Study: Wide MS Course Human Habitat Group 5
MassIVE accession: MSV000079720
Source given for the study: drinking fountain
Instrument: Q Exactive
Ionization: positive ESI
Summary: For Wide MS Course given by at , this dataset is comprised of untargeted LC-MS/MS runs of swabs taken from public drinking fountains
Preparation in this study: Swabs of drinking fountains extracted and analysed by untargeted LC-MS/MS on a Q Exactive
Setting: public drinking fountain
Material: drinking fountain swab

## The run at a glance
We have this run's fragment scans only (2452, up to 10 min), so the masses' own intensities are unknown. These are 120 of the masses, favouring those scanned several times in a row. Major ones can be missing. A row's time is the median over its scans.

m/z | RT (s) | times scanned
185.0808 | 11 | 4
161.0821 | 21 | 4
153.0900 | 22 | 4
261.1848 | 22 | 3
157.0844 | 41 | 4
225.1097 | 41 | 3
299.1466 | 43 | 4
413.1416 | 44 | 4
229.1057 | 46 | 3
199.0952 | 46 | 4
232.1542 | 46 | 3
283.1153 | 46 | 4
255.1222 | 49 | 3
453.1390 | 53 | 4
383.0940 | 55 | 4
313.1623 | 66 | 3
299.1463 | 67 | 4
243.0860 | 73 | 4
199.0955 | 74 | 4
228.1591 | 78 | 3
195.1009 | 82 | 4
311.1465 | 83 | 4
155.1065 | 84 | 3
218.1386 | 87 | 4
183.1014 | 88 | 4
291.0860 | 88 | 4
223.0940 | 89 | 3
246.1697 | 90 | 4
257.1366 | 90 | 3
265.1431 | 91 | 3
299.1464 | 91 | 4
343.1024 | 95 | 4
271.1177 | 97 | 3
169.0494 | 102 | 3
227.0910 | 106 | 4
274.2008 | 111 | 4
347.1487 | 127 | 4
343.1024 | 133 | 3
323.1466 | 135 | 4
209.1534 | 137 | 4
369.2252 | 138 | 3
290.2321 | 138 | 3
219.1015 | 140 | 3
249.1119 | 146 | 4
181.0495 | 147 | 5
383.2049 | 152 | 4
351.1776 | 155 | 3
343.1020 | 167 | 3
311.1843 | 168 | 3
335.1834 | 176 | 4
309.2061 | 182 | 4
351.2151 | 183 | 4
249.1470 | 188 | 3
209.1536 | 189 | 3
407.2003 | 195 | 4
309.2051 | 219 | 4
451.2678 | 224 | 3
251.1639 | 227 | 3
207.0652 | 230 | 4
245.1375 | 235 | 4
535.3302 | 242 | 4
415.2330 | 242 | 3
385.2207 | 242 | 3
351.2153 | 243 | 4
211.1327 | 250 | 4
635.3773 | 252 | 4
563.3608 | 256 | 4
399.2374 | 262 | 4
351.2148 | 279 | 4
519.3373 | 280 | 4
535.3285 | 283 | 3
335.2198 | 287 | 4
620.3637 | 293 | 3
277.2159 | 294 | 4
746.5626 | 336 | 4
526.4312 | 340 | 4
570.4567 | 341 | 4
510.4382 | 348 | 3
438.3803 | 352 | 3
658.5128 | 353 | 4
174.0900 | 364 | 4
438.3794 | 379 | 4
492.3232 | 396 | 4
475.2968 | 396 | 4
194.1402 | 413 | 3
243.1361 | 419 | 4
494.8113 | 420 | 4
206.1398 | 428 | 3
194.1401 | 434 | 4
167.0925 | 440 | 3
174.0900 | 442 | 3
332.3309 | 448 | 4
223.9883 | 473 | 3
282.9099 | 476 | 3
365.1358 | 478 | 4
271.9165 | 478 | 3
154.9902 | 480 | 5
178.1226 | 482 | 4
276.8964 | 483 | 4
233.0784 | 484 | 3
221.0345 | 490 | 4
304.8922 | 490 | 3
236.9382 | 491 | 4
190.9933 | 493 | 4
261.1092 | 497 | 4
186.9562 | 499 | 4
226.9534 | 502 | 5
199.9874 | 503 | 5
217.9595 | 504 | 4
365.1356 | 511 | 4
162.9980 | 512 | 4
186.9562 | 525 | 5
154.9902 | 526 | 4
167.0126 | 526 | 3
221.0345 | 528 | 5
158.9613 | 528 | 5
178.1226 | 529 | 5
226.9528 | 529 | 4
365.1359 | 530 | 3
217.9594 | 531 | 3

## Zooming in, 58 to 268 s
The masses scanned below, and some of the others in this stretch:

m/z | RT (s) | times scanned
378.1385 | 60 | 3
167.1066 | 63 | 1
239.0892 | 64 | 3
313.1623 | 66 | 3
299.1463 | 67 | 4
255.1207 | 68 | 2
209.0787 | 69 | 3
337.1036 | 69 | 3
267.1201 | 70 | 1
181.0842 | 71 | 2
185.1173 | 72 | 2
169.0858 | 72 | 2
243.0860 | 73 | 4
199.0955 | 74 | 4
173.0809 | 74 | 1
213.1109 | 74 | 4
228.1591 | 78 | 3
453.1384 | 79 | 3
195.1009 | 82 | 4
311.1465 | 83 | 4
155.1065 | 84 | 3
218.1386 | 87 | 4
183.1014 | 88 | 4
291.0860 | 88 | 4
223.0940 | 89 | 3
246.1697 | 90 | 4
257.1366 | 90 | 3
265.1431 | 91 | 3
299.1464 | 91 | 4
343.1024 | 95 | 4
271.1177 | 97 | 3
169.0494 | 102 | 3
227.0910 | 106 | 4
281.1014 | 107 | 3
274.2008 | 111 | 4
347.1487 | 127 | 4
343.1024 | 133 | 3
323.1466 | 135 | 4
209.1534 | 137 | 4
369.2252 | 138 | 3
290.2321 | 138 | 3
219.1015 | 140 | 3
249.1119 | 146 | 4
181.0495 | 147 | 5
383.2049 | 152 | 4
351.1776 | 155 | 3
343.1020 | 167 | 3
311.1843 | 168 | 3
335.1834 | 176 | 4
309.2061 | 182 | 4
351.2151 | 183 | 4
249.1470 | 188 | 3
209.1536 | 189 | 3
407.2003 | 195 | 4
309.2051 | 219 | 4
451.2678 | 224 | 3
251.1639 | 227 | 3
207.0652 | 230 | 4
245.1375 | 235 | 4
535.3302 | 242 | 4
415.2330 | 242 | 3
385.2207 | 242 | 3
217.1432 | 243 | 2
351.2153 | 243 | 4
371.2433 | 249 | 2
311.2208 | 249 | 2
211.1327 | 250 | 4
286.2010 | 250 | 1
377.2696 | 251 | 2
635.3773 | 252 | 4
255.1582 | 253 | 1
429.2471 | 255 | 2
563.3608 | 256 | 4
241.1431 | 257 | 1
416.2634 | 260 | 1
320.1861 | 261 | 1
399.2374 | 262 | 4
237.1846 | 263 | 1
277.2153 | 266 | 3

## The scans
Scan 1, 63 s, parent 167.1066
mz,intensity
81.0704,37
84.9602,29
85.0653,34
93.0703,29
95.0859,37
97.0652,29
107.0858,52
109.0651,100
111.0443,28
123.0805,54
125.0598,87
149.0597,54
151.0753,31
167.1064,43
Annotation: Ion C10H15O2+, likely [M+H]+ of C10H14O2; structure open.
Peaks:
  81.0704: C6H9+
  85.0653: C5H9O+
  93.0703: C7H9+
  95.0859: C7H11+
  97.0652: C6H9O+
  107.0858: C8H11+
  109.0651: C7H9O+
  111.0443: C6H7O2+
  125.0598: C7H9O2+
  151.0753: C9H11O2+
  167.1064: C10H15O2+ precursor

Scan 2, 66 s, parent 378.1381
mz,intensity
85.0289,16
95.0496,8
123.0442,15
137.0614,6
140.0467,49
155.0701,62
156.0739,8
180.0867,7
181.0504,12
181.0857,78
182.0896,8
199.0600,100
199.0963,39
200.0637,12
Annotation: [M+NH4]+ of C15H20O10: Glucosyringic acid, COc1cc(C(=O)O)cc(OC)c1OC1OC(CO)C(O)C(O)C1O, or an isomer much like it. Likely class: Tannins.
Peaks:
  85.0289: C4H5O2+
  95.0496: C6H7O+
  123.0442: C7H7O2+
  140.0467: C7H8O3+•
  155.0701: C8H11O3+
  180.0867: C6H14NO5+
  181.0504: C9H9O4+
  181.0857: C10H13O3+
  199.0600: C9H11O5+
  199.0963: C10H15O4+
Possible structures for C15H20O10 [M+NH4]+ (probability):
  35% Glucosyringic acid, COc1cc(C(=O)O)cc(OC)c1OC1OC(CO)C(O)C(O)C1O
  18% Benzoic acid + 1O, 2MeO, O-Hex, COc1cc(C(=O)OC2OC(CO)C(O)C(O)C2O)cc(OC)c1O
  47% not listed

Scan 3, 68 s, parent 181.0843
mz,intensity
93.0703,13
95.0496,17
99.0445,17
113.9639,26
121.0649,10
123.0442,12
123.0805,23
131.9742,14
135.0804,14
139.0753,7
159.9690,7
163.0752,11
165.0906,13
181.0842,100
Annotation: Tentative composition C8H14NaO3+. This spectrum alone may not be enough to confirm it.
Peaks:
  93.0703: C7H9+
  95.0496: C6H7O+
  99.0445: C5H7O2+
  121.0649: C8H9O+
  139.0753: C8H11O2+
  181.0842: C8H14NaO3+ precursor

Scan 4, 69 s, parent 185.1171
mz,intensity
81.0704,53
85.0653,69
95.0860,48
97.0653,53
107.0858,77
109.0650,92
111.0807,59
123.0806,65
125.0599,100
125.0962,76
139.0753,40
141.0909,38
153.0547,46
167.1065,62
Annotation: Ion C10H17O3+, likely [M+H]+ of C10H16O3; structure open.
Peaks:
  81.0704: C6H9+
  85.0653: C5H9O+
  95.0860: C7H11+
  97.0653: C6H9O+
  107.0858: C8H11+
  109.0650: C7H9O+
  111.0807: C7H11O+
  125.0599: C7H9O2+
  139.0753: C8H11O2+
  141.0909: C8H13O2+
  167.1065: C10H15O2+

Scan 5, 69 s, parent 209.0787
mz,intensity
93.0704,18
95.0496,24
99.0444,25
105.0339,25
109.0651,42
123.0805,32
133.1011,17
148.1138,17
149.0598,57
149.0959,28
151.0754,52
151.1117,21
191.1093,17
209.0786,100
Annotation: By mass alone: 109.0651 C7H9O+, 99.0444 C5H7O2+, 95.0496 C6H7O+, 93.0704 C7H9+. No formula scored well. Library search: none.

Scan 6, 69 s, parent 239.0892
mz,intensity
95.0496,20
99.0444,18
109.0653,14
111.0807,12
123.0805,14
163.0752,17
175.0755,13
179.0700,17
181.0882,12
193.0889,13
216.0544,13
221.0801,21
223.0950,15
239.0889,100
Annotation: The ion is C10H16NaO5+. Another ion of the same compound would help confirm this.
Peaks:
  95.0496: C6H7O+
  99.0444: C5H7O2+
  109.0653: C7H9O+
  111.0807: C7H11O+
  163.0752: C10H11O2+
  179.0700: C10H11O3+
  239.0889: C10H16NaO5+ precursor

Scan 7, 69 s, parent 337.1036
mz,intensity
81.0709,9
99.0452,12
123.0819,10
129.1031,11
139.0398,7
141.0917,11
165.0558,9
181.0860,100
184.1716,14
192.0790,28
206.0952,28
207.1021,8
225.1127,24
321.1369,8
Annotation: By mass alone: 141.0917 C8H13O2+, 139.0398 C7H7O3+, 129.1031 C6H13N2O+. No formula scored well. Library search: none.

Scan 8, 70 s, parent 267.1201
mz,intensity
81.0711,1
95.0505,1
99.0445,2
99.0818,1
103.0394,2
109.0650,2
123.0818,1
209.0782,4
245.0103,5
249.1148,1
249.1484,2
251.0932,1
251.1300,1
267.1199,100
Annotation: Tentative composition C12H20NaO5+. This scan alone may not settle the call.

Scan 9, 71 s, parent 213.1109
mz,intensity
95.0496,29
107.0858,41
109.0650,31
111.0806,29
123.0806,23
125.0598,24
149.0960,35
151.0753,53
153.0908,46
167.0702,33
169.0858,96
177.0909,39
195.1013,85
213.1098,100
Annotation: Losses from the precursor: H2O to 195.1013, 2 H2O to 177.0909, C2H6O to 167.0702. Ranked ion formulas (unconfirmed): C11H17O4+, score 0.89. Under C11H17O4+: assigned product ions: 195.1013 C11H15O3+, 177.0909 C11H13O2+, 169.0858 C9H13O3+, 167.0702 C9H11O3+, 151.0753 C9H11O2+, 125.0598 C7H9O2+, 111.0806 C7H11O+, 109.0650 C7H9O+, 107.0858 C8H11+, 95.0496 C6H7O+. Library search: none.

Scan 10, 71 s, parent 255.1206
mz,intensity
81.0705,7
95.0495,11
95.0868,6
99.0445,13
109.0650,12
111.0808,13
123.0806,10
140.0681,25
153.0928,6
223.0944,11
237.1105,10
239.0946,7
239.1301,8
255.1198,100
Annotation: Tentative composition C11H20NaO5+. This spectrum alone may not be enough to confirm it.

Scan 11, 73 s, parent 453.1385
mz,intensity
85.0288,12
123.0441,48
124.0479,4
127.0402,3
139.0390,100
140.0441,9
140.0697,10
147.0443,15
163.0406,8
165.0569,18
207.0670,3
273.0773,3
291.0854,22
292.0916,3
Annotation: Tentatively Catechin 7-O-glucopyranoside, OCC1OC(Oc2cc(O)c3c(c2)OC(c2ccc(O)c(O)c2)C(O)C3)C(O)C(O)C1O or a related isomer (C21H24O11, [M+H]+).
Peaks:
  85.0288: C4H5O2+
  123.0441: C7H7O2+
  139.0390: C7H7O3+
  147.0443: C9H7O2+
  291.0854: C15H15O6+

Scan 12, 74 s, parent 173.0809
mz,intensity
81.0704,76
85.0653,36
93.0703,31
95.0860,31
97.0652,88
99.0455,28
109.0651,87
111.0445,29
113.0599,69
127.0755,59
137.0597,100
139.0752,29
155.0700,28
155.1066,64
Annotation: The ion is C8H13O4+.
Peaks:
  81.0704: C6H9+
  85.0653: C5H9O+
  93.0703: C7H9+
  95.0860: C7H11+
  97.0652: C6H9O+
  109.0651: C7H9O+
  111.0445: C6H7O2+
  113.0599: C6H9O2+
  127.0755: C7H11O2+
  137.0597: C8H9O2+
  155.0700: C8H11O3+

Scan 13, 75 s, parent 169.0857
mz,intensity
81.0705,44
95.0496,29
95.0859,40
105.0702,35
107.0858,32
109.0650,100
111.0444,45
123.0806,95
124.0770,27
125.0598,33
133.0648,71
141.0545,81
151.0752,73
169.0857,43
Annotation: The ion is C9H13O3+.
Peaks:
  81.0705: C6H9+
  95.0496: C6H7O+
  95.0859: C7H11+
  105.0702: C8H9+
  107.0858: C8H11+
  109.0650: C7H9O+
  111.0444: C6H7O2+
  125.0598: C7H9O2+
  133.0648: C9H9O+
  141.0545: C7H9O3+
  151.0752: C9H11O2+
  169.0857: C9H13O3+ precursor

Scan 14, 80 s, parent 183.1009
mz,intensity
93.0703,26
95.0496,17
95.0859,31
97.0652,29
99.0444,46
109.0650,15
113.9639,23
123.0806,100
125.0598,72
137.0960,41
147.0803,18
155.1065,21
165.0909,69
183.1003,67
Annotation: The ion is C10H15O3+.
Peaks:
  93.0703: C7H9+
  95.0496: C6H7O+
  95.0859: C7H11+
  97.0652: C6H9O+
  99.0444: C5H7O2+
  109.0650: C7H9O+
  125.0598: C7H9O2+
  137.0960: C9H13O+
  147.0803: C10H11O+
  155.1065: C9H15O2+
  165.0909: C10H13O2+
  183.1003: C10H15O3+ precursor

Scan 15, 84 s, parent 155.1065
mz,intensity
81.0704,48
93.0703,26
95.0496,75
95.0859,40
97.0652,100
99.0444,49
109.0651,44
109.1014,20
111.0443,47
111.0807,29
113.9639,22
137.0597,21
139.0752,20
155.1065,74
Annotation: The ion is C9H15O2+.
Peaks:
  81.0704: C6H9+
  93.0703: C7H9+
  95.0496: C6H7O+
  95.0859: C7H11+
  97.0652: C6H9O+
  99.0444: C5H7O2+
  109.0651: C7H9O+
  109.1014: C8H13+
  111.0443: C6H7O2+
  111.0807: C7H11O+
  139.0752: C8H11O2+
  155.1065: C9H15O2+ precursor

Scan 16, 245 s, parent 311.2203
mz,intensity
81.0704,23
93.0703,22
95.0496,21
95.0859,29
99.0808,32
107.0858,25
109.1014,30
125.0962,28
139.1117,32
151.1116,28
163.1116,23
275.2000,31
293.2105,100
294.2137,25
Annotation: The ion is C18H31O4+.
Peaks:
  81.0704: C6H9+
  93.0703: C7H9+
  95.0496: C6H7O+
  95.0859: C7H11+
  99.0808: C6H11O+
  107.0858: C8H11+
  109.1014: C8H13+
  139.1117: C9H15O+
  151.1116: C10H15O+
  163.1116: C11H15O+
  275.2000: C18H27O2+
  293.2105: C18H29O3+

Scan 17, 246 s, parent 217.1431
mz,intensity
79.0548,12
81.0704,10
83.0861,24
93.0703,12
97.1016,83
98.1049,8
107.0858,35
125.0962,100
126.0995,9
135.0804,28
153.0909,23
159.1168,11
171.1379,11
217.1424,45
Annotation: The ion is C11H21O4+.
Peaks:
  79.0548: C6H7+
  81.0704: C6H9+
  83.0861: C6H11+
  93.0703: C7H9+
  97.1016: C7H13+
  107.0858: C8H11+
  171.1379: C10H19O2+
  217.1424: C11H21O4+ precursor

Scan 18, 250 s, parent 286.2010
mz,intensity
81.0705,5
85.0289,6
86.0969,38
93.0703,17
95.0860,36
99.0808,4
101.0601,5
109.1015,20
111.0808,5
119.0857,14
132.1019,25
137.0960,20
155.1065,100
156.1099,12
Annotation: The ion is C15H28NO4+.
Peaks:
  81.0705: C6H9+
  85.0289: C4H5O2+
  86.0969: C5H12N+
  93.0703: C7H9+
  95.0860: C7H11+
  99.0808: C6H11O+
  101.0601: C5H9O2+
  109.1015: C8H13+
  111.0808: C7H11O+
  119.0857: C9H11+
  132.1019: C6H14NO2+
  137.0960: C9H13O+
  155.1065: C9H15O2+

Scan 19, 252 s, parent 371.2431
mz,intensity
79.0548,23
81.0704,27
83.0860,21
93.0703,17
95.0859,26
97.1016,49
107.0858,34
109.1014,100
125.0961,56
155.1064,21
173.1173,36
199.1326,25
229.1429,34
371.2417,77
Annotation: Level 4: C20H34O6 | [M+H]+.
Peaks:
  79.0548: C6H7+
  81.0704: C6H9+
  83.0860: C6H11+
  93.0703: C7H9+
  95.0859: C7H11+
  97.1016: C7H13+
  107.0858: C8H11+
  109.1014: C8H13+
  155.1064: C9H15O2+
  173.1173: C9H17O3+
  199.1326: C11H19O3+
  229.1429: C12H21O4+
  371.2417: C20H35O6+ precursor

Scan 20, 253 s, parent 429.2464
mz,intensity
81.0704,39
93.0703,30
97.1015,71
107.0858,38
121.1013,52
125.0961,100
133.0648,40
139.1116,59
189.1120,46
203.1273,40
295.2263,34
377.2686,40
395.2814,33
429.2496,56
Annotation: The ion is C22H37O8+.
Peaks:
  81.0704: C6H9+
  93.0703: C7H9+
  97.1015: C7H13+
  107.0858: C8H11+
  133.0648: C9H9O+
  139.1116: C9H15O+
  189.1120: C9H17O4+
  203.1273: C10H19O4+
  295.2263: C18H31O3+
  429.2496: C22H37O8+ precursor

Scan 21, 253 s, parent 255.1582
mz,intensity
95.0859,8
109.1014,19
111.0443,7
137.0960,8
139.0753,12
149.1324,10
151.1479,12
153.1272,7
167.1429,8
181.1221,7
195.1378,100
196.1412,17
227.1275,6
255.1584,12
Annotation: The ion is C14H23O4+.
Peaks:
  95.0859: C7H11+
  109.1014: C8H13+
  111.0443: C6H7O2+
  137.0960: C9H13O+
  139.0753: C8H11O2+
  149.1324: C11H17+
  151.1479: C11H19+
  153.1272: C10H17O+
  167.1429: C11H19O+
  181.1221: C11H17O2+
  195.1378: C12H19O2+
  227.1275: C12H19O4+
  255.1584: C14H23O4+ precursor

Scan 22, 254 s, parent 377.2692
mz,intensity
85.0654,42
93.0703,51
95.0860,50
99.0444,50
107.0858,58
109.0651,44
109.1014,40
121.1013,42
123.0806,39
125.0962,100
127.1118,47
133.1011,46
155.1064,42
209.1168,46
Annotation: Precursor ion composition C23H37O4+; no structure assigned.
Peaks:
  85.0654: C5H9O+
  93.0703: C7H9+
  95.0860: C7H11+
  99.0444: C5H7O2+
  107.0858: C8H11+
  109.0651: C7H9O+
  109.1014: C8H13+
  127.1118: C8H15O+
  155.1064: C9H15O2+
  209.1168: C12H17O3+

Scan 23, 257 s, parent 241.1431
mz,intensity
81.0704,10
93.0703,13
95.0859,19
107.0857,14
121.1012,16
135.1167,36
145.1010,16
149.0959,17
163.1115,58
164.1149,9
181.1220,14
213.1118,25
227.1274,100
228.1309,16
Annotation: The ion is C13H21O4+.
Peaks:
  81.0704: C6H9+
  93.0703: C7H9+
  95.0859: C7H11+
  107.0857: C8H11+
  135.1167: C10H15+
  145.1010: C11H13+
  163.1115: C11H15O+
  181.1220: C11H17O2+
  213.1118: C11H17O4+
  227.1274: C12H19O4+

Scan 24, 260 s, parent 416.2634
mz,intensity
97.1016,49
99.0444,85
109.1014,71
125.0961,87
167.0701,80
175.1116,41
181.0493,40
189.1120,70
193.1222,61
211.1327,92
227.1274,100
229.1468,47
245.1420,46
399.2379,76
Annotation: Ion C21H38NO7+, likely [M+NH4]+ of C21H34O7; structure open.
Peaks:
  97.1016: C7H13+
  99.0444: C5H7O2+
  109.1014: C8H13+
  167.0701: C9H11O3+
  175.1116: C12H15O+
  181.0493: C9H9O4+
  189.1120: C9H17O4+
  193.1222: C12H17O2+
  211.1327: C12H19O3+
  227.1274: C12H19O4+
  399.2379: C21H35O7+

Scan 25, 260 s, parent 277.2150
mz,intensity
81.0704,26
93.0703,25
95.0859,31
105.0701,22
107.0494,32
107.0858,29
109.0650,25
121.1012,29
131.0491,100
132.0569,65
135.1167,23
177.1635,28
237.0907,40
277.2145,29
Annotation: The ion is C18H29O2+.
Peaks:
  81.0704: C6H9+
  93.0703: C7H9+
  95.0859: C7H11+
  105.0701: C8H9+
  107.0494: C7H7O+
  107.0858: C8H11+
  109.0650: C7H9O+
  131.0491: C9H7O+
  132.0569: C9H8O+•
  135.1167: C10H15+
  177.1635: C13H21+
  277.2145: C18H29O2+ precursor

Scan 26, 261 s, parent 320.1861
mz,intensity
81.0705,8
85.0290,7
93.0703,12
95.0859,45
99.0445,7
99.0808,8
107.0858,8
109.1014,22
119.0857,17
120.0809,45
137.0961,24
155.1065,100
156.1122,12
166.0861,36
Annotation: Ion C18H26NO4+, likely [M+H]+ of C18H25NO4; structure open.
Peaks:
  81.0705: C6H9+
  85.0290: C4H5O2+
  93.0703: C7H9+
  95.0859: C7H11+
  99.0445: C5H7O2+
  99.0808: C6H11O+
  107.0858: C8H11+
  109.1014: C8H13+
  119.0857: C9H11+
  120.0809: C8H10N+
  137.0961: C9H13O+
  155.1065: C9H15O2+
  166.0861: C9H12NO2+

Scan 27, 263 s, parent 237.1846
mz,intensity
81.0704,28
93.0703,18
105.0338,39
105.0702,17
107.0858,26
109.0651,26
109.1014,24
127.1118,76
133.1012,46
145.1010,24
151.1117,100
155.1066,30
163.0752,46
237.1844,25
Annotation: The ion is C15H25O2+.
Peaks:
  81.0704: C6H9+
  93.0703: C7H9+
  105.0338: C7H5O+
  105.0702: C8H9+
  107.0858: C8H11+
  109.0651: C7H9O+
  109.1014: C8H13+
  127.1118: C8H15O+
  151.1117: C10H15O+
  155.1066: C9H15O2+
  237.1844: C15H25O2+ precursor

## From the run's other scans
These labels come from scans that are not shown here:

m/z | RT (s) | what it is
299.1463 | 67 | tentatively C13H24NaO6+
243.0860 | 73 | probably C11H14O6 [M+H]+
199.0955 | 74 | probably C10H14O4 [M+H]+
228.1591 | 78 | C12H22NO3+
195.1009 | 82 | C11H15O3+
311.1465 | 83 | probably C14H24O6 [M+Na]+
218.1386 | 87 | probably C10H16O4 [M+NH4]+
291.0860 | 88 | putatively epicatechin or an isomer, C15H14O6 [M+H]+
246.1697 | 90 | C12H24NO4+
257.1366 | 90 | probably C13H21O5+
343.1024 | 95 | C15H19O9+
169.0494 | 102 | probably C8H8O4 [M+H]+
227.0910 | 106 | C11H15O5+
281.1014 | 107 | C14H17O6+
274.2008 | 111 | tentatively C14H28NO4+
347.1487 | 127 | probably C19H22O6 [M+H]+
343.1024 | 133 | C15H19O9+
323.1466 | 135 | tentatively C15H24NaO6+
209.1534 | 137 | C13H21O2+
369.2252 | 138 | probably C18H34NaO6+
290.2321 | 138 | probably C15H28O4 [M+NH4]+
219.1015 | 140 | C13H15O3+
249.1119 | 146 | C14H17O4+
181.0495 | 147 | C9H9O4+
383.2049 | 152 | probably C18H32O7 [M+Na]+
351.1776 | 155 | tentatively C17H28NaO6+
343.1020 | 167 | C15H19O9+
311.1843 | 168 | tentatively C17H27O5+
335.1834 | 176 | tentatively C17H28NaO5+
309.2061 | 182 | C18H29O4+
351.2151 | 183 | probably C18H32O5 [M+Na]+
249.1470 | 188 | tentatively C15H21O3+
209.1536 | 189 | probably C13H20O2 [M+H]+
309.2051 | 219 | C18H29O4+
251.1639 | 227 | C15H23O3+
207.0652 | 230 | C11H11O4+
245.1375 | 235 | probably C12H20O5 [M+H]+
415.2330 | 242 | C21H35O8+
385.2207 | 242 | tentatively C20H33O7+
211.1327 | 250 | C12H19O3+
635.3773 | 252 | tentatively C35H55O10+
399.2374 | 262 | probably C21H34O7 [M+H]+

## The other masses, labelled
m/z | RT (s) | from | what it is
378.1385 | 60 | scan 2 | Glucosyringic acid or an isomer, C15H20O10 [M+NH4]+
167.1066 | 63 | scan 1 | probably C10H14O2 [M+H]+
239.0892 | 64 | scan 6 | probably C10H16NaO5+
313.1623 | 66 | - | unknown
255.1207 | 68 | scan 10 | tentatively C11H20NaO5+
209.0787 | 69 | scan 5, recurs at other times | unknown (perhaps background, or a peak's tail)
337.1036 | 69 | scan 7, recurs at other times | unknown (perhaps background, or a peak's tail)
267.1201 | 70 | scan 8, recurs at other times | tentatively C12H20NaO5+ (perhaps background, or a peak's tail)
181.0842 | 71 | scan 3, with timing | tentatively C8H14NaO3+, though it may just be [M+H-H2O]+ of the molecule that gives 199.0955 (C10H14O4)
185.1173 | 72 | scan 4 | probably C10H16O3 [M+H]+
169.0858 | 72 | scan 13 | C9H13O3+
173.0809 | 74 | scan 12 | C8H13O4+
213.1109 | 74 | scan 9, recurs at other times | unknown (perhaps background, or a peak's tail)
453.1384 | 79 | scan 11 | tentatively Catechin 7-O-glucopyranoside or an isomer, C21H24O11 [M+H]+
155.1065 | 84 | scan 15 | C9H15O2+
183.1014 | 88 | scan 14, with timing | probably [M+H-H2O]+ of the molecule that gives 218.1386 (C10H16O4)
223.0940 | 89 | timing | probably [M+Na]+ of the molecule that gives 218.1386 (C10H16O4)
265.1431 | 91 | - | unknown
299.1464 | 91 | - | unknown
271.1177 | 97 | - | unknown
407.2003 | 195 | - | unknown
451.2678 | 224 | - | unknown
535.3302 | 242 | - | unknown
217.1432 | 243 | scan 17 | C11H21O4+
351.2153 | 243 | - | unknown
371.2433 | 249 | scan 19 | probably C20H34O6 [M+H]+
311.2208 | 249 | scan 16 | C18H31O4+
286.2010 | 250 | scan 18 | C15H28NO4+
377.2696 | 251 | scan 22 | C23H37O4+
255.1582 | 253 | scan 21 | C14H23O4+
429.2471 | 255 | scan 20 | C22H37O8+
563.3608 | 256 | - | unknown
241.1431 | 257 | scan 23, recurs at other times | C13H21O4+ (perhaps background, or a peak's tail)
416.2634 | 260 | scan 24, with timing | probably [M+NH4]+ of the molecule that gives 399.2374 (C21H34O7)
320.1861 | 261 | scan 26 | probably C18H25NO4 [M+H]+
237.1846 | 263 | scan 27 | C15H25O2+
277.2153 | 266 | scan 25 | C18H29O2+

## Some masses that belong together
- At 87 s, 3 masses probably come from one molecule, C10H16O4: 218.1386 [M+NH4]+, 223.0940 [M+Na]+ and 183.1014 [M+H-H2O]+.
- At 262 s, 2 masses probably come from one molecule, C21H34O7: 399.2374 [M+H]+ and 416.2634 [M+NH4]+.